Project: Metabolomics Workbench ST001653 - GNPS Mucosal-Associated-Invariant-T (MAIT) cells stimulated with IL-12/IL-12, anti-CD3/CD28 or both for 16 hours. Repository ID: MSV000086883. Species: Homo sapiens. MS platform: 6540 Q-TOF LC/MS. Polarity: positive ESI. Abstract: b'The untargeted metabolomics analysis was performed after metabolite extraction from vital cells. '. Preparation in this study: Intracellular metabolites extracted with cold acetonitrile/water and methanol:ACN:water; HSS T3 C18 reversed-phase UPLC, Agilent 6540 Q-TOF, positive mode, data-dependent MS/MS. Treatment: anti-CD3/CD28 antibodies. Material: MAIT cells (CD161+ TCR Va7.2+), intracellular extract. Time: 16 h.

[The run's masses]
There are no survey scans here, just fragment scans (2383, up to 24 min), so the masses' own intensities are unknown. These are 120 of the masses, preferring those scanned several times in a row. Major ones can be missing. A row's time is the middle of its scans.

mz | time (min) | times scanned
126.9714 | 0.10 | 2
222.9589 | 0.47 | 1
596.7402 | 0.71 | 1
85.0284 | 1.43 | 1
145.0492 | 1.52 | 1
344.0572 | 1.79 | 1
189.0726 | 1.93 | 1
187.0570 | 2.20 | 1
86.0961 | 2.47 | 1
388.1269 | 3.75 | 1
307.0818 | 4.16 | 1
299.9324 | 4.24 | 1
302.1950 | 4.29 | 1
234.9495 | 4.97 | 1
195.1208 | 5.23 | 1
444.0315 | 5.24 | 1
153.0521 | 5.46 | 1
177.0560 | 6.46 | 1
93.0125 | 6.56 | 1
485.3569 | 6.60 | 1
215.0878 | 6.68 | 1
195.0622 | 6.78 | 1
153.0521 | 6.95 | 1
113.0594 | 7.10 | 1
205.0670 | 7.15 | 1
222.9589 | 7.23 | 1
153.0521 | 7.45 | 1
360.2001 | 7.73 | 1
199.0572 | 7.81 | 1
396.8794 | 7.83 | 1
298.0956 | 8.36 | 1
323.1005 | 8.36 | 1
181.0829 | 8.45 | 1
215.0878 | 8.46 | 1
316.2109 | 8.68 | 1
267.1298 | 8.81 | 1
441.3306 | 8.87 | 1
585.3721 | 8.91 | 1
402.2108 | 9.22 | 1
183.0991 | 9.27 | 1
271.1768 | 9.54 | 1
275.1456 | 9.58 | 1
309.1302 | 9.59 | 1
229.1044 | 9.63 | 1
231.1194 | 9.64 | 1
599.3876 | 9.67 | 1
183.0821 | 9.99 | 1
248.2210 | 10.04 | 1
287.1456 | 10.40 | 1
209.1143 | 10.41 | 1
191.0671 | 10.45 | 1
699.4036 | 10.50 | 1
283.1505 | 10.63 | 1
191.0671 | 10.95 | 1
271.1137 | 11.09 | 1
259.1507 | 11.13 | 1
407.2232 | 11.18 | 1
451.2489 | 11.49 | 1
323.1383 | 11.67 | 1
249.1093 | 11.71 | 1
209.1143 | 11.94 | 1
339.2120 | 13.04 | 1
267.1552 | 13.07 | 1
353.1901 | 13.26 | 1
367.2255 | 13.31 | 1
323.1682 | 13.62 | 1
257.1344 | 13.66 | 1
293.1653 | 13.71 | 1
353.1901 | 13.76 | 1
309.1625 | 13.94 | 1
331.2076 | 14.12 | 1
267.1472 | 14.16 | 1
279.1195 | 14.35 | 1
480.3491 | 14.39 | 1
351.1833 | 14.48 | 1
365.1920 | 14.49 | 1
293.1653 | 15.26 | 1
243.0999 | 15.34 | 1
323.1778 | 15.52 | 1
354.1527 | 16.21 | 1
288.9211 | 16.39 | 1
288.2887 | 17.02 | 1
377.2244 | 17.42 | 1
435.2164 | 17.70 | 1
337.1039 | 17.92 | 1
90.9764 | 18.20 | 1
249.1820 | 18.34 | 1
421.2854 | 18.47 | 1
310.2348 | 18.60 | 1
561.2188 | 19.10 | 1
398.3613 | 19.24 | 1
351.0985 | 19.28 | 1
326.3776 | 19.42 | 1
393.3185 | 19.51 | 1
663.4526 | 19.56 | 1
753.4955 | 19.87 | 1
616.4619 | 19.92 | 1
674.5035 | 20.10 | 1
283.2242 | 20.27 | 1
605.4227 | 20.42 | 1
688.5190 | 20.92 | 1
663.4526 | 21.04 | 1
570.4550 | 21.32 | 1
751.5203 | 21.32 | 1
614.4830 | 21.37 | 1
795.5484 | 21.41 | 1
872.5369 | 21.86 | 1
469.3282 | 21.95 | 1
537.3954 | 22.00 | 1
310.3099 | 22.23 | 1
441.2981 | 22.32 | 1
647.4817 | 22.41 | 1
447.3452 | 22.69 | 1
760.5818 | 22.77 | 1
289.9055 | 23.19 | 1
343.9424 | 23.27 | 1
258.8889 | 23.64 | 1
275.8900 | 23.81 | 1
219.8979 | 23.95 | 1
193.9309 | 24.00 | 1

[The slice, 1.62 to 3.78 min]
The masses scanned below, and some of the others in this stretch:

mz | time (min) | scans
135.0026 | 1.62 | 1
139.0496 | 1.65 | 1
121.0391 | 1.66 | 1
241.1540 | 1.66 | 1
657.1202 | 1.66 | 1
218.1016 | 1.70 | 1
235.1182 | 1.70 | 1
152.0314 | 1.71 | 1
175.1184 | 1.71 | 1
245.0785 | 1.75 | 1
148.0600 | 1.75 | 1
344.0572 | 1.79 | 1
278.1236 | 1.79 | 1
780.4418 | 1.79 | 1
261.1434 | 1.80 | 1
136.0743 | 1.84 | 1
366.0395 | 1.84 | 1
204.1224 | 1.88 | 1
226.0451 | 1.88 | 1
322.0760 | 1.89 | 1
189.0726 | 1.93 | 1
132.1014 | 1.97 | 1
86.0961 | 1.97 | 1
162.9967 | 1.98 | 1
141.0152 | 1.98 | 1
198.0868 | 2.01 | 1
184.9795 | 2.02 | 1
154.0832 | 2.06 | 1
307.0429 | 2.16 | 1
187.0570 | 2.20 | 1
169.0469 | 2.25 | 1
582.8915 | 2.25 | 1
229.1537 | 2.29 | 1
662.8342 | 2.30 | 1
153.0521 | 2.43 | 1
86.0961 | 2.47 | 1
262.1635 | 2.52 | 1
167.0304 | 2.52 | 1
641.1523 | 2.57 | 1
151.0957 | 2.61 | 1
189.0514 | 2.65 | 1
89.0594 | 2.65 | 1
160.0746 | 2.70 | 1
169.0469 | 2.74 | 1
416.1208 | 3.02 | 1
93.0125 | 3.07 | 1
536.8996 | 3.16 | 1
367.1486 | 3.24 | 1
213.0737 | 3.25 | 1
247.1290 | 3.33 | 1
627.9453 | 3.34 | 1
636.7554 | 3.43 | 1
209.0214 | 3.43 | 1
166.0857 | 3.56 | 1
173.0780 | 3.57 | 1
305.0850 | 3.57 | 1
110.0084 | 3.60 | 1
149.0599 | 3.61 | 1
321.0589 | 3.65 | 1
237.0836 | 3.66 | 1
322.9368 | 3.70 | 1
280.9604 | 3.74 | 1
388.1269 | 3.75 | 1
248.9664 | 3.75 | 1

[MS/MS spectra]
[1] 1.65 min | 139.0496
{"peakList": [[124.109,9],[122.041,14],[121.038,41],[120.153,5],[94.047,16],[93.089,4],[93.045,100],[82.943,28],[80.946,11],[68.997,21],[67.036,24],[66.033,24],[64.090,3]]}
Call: C6H7N2O2+; most likely C6H6N2O2 as [M+H]+. No structure assigned. A better scan would help confirm this. Estimated probability 0.93.
Ranked candidates for C6H6N2O2 [M+H]+:
Urocanic acid, O=C(O)C=Cc1cnc[nH]1, p=0.39
2-(1H-pyrimidin-6-ylidene)acetic acid, O=C(O)C=C1C=CN=CN1, p=0.09
N=C1N=CC=CC1C(=O)O (in silico), p=0.04
none of these, p=0.48
Peak formulas, by exact mass:
93.045 C5H5N2+ (loss of CH2O2)
68.997 C3HO2+ (loss of C3H6N2)
66.033 C4H4N+ (loss of C2H3NO2)

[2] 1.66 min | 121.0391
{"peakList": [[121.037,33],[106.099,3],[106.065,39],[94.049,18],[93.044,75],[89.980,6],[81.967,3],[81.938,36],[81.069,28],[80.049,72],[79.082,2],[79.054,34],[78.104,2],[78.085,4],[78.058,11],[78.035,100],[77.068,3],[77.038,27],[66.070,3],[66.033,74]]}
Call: Ion formula C6H5N2O+; adduct and structure open. A better scan would help confirm this.

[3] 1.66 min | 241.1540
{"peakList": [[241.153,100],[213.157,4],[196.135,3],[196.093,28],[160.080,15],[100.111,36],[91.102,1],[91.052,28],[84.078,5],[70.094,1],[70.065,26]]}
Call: Tentative composition C12H21N2O3+. A better scan would help confirm this.

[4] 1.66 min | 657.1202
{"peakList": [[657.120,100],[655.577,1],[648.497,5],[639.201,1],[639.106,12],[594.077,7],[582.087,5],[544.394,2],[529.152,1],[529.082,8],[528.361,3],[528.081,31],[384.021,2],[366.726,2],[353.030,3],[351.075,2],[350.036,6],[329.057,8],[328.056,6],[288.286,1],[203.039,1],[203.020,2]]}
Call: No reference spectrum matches. No confident formula. Precursor loses H2O to 639.106, C2H5NO2 to 582.087.

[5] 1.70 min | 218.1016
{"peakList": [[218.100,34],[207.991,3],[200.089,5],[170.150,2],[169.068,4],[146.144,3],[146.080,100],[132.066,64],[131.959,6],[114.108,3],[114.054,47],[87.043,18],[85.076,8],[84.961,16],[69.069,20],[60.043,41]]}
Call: C9H16NO5+; most likely C9H15NO5 as [M+H]+. No structure assigned. Estimated probability 0.72.
Peak formulas, by exact mass:
218.100 C9H16NO5+ precursor
146.080 C6H12NO3+ (loss of C3H4O2)
114.054 C5H8NO2+
87.043 C4H7O2+
69.069 C5H9+
60.043 C2H6NO+

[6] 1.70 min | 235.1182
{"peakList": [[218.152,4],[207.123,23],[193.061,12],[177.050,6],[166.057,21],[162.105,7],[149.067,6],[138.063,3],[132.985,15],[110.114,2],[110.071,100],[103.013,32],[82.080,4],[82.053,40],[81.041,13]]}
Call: Best structure, with high confidence: Cyclo(his-pro), O=C1C(Cc2cnc[nH]2)N=C(O)C2CCCN12 (C11H14N4O2, [M+H]+).

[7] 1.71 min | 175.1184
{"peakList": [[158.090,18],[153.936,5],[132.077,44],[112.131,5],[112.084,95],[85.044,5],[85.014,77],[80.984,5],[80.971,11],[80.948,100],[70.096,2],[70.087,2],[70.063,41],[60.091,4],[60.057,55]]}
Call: Ion formula C6H15N4O2+; adduct and structure open. Some main peaks are unassigned, so the spectrum may be mixed.

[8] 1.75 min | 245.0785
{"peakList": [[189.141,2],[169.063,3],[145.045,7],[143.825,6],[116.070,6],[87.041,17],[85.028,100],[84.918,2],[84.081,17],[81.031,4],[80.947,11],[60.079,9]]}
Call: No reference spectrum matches. No confident formula.

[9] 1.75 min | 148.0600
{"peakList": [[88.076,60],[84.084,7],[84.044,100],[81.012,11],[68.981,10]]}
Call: Tentatively glutamic acid, NC(CCC(=O)O)C(=O)O or a related isomer (C5H9NO4, [M+H]+). Estimated probability 0.53.
Ranked candidates for C5H9NO4 [M+H]+:
glutamic acid, NC(CCC(=O)O)C(=O)O, p=0.48
4-Hydroxyglutamate semialdehyde, NC(CC(O)C=O)C(=O)O, p=0.05
none of these, p=0.47
Peak formulas, by exact mass:
84.044 C4H6NO+ (loss of CH2O2 + H2O)

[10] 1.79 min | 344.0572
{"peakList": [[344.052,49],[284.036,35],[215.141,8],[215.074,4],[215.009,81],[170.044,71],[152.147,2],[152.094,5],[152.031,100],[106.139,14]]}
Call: C11H15NNaO10+; most likely C11H15NO10 as [M+Na]+. No structure assigned. Estimated probability 0.95.
Ranked candidates for C11H15NO10 [M+Na]+:
O=C(O)CCC(NC(=O)CC(O)(CC(=O)O)C(=O)O)C(=O)O, p=0.16
O=C(O)CCC(NC(=O)C(O)(CC(=O)O)CC(=O)O)C(=O)O, p=0.05
NC(CCC(=O)OC(CC(=O)O)(CC(=O)O)C(=O)O)C(=O)O, p=0.05
NC(CCC(=O)O)C(=O)OC(CC(=O)O)(CC(=O)O)C(=O)O, p=0.04
none of these, p=0.70
Peak formulas, by exact mass:
284.036 C9H11NNaO8+ (loss of C2H4O2)
170.044 C7H8NO4+
152.031 C5H7NNaO3+

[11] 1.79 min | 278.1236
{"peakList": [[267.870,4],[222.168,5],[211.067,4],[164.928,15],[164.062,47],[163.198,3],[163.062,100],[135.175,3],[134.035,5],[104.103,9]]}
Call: Tentatively Queuine, Nc1nc2[nH]cc(CNC3C=CC(O)C3O)c2c(=O)[nH]1 (C12H15N5O3, [M+H]+). Estimated probability 0.69.
Ranked candidates for C12H15N5O3 [M+H]+:
Queuine, Nc1nc2[nH]cc(CNC3C=CC(O)C3O)c2c(=O)[nH]1, p=0.69
none of these, p=0.31
Peak formulas, by exact mass:
163.062 C7H7N4O+
134.035 C6H4N3O+

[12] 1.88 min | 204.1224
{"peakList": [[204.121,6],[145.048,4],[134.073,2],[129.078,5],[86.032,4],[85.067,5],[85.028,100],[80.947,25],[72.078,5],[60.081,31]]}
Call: Ion formula C9H18NO4+; adduct and structure open. Estimated probability 1.00.
Peak formulas, by exact mass:
204.121 C9H18NO4+ precursor
85.028 C4H5O2+
60.081 C3H10N+

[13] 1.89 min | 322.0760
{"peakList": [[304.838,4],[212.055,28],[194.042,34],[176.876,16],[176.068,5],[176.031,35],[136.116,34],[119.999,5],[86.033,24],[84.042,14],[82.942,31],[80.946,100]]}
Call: Tentative composition C11H16NO10+. A better scan would help confirm this. Some main peaks are unassigned, so the spectrum may be mixed.

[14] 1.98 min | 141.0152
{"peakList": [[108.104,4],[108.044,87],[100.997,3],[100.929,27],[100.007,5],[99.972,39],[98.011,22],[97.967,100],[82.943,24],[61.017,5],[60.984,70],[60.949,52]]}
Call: Reads as inorganic or metal-containing ion. Estimated probability 0.65.

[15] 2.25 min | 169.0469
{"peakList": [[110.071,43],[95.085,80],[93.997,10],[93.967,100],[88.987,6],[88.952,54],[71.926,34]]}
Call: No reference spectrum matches. No confident formula.

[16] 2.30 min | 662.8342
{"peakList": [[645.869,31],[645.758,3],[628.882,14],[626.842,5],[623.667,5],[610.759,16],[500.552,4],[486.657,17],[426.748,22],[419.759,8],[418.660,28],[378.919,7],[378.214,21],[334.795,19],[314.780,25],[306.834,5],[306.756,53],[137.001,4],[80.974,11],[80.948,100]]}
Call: Reads as inorganic or metal-containing ion. Estimated probability 0.65.

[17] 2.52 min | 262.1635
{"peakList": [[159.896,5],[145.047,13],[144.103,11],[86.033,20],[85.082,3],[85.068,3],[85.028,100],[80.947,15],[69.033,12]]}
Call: Ion formula C12H24NO5+; adduct and structure open. A better scan would help confirm this. Estimated probability 0.92.
Peak formulas, by exact mass:
85.028 C4H5O2+
69.033 C4H5O+

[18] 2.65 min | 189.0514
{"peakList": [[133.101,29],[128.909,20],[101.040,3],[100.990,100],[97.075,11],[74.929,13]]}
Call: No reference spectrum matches. No confident formula.

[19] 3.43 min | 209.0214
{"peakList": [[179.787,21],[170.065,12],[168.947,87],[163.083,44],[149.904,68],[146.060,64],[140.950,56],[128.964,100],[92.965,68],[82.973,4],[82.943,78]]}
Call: Reads as inorganic or metal-containing ion. Estimated probability 0.65.

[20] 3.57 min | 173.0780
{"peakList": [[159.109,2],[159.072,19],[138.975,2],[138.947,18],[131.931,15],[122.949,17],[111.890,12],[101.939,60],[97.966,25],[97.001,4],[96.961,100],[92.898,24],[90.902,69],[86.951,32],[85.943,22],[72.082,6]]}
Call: Reads as inorganic or metal-containing ion. Estimated probability 0.80.

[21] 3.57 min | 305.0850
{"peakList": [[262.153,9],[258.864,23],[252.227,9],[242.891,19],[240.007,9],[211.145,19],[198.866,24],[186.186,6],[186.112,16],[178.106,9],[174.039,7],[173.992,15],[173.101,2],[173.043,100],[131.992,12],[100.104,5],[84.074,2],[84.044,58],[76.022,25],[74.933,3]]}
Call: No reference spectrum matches. No confident formula. Precursor loses C5H8O4 to 173.043.

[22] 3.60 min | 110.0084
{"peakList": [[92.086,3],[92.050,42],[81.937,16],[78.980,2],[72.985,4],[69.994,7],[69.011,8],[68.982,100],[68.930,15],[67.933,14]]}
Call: Reads as inorganic or metal-containing ion. Estimated probability 0.80.

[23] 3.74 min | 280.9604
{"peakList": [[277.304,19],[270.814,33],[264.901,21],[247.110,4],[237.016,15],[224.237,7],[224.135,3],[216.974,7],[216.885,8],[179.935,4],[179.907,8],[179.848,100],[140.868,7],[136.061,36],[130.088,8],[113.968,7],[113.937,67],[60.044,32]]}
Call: Reads as inorganic or metal-containing ion. Estimated probability 0.65.

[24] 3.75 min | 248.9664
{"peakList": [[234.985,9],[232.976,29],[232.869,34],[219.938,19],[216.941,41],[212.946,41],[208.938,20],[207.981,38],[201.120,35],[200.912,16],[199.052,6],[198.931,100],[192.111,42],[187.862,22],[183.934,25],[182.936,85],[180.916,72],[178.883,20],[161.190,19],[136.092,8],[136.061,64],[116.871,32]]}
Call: Reads as inorganic or metal-containing ion. Estimated probability 0.65.

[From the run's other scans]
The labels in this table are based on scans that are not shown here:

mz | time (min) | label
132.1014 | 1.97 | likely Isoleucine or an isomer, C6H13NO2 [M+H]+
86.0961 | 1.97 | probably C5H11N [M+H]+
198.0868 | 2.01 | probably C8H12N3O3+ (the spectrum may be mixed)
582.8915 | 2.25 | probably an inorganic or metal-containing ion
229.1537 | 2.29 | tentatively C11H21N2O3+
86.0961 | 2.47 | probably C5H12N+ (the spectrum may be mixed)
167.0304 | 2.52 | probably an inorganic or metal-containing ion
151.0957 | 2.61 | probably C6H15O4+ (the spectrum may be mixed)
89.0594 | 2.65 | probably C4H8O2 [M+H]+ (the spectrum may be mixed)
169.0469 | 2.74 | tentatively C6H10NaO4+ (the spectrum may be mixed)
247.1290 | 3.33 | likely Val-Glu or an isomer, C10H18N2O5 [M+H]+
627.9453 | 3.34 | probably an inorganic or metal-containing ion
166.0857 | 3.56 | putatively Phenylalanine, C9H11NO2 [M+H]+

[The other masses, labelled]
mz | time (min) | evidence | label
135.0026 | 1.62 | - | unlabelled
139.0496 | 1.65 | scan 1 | probably C6H6N2O2 [M+H]+
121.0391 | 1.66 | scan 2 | probably C6H5N2O+
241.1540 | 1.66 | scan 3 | tentatively C12H21N2O3+
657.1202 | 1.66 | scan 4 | unlabelled
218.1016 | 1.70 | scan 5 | probably C9H15NO5 [M+H]+
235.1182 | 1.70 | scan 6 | likely Cyclo(his-pro), C11H14N4O2 [M+H]+
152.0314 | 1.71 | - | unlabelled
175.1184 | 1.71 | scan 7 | probably C6H15N4O2+ (the spectrum may be mixed)
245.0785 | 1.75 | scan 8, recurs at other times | unlabelled (perhaps background, or a peak's tail)
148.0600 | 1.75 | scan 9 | tentatively glutamic acid or an isomer, C5H9NO4 [M+H]+
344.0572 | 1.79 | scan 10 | probably C11H15NO10 [M+Na]+
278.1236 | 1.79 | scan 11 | tentatively Queuine, C12H15N5O3 [M+H]+
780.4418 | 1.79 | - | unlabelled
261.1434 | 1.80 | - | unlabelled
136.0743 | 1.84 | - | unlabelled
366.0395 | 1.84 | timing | probably [M+2Na-H]+ of the molecule that gives 344.0572 (C11H15NO10)
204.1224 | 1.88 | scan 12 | C9H18NO4+
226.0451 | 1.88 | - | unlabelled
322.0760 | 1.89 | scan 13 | tentatively C11H16NO10+ (the spectrum may be mixed)
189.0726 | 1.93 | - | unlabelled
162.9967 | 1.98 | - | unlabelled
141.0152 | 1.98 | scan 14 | probably an inorganic or metal-containing ion
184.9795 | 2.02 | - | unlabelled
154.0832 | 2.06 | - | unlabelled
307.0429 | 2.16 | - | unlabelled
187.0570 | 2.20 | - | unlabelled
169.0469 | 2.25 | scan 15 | unlabelled
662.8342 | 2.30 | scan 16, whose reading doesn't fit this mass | unlabelled
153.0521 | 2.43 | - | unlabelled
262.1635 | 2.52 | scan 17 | probably C12H24NO5+
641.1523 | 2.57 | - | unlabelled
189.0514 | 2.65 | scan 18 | unlabelled
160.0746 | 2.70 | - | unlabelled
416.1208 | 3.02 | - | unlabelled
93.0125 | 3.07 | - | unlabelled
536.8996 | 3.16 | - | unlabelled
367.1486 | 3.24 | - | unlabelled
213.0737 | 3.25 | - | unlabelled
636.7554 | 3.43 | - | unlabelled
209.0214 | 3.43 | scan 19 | probably an inorganic or metal-containing ion
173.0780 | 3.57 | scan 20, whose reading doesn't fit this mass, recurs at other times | unlabelled (perhaps background, or a peak's tail)
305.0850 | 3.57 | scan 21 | unlabelled
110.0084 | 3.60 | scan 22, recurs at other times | probably an inorganic or metal-containing ion (perhaps background, or a peak's tail)
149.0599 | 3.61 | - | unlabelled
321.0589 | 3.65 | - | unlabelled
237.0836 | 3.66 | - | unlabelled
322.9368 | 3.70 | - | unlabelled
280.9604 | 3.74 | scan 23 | probably an inorganic or metal-containing ion
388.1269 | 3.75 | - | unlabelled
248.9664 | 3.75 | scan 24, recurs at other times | probably an inorganic or metal-containing ion (perhaps background, or a peak's tail)

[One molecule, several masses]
- At 1.79 min, 2 masses probably come from one molecule, C11H15NO10: 344.0572 [M+Na]+ and 366.0395 [M+2Na-H]+.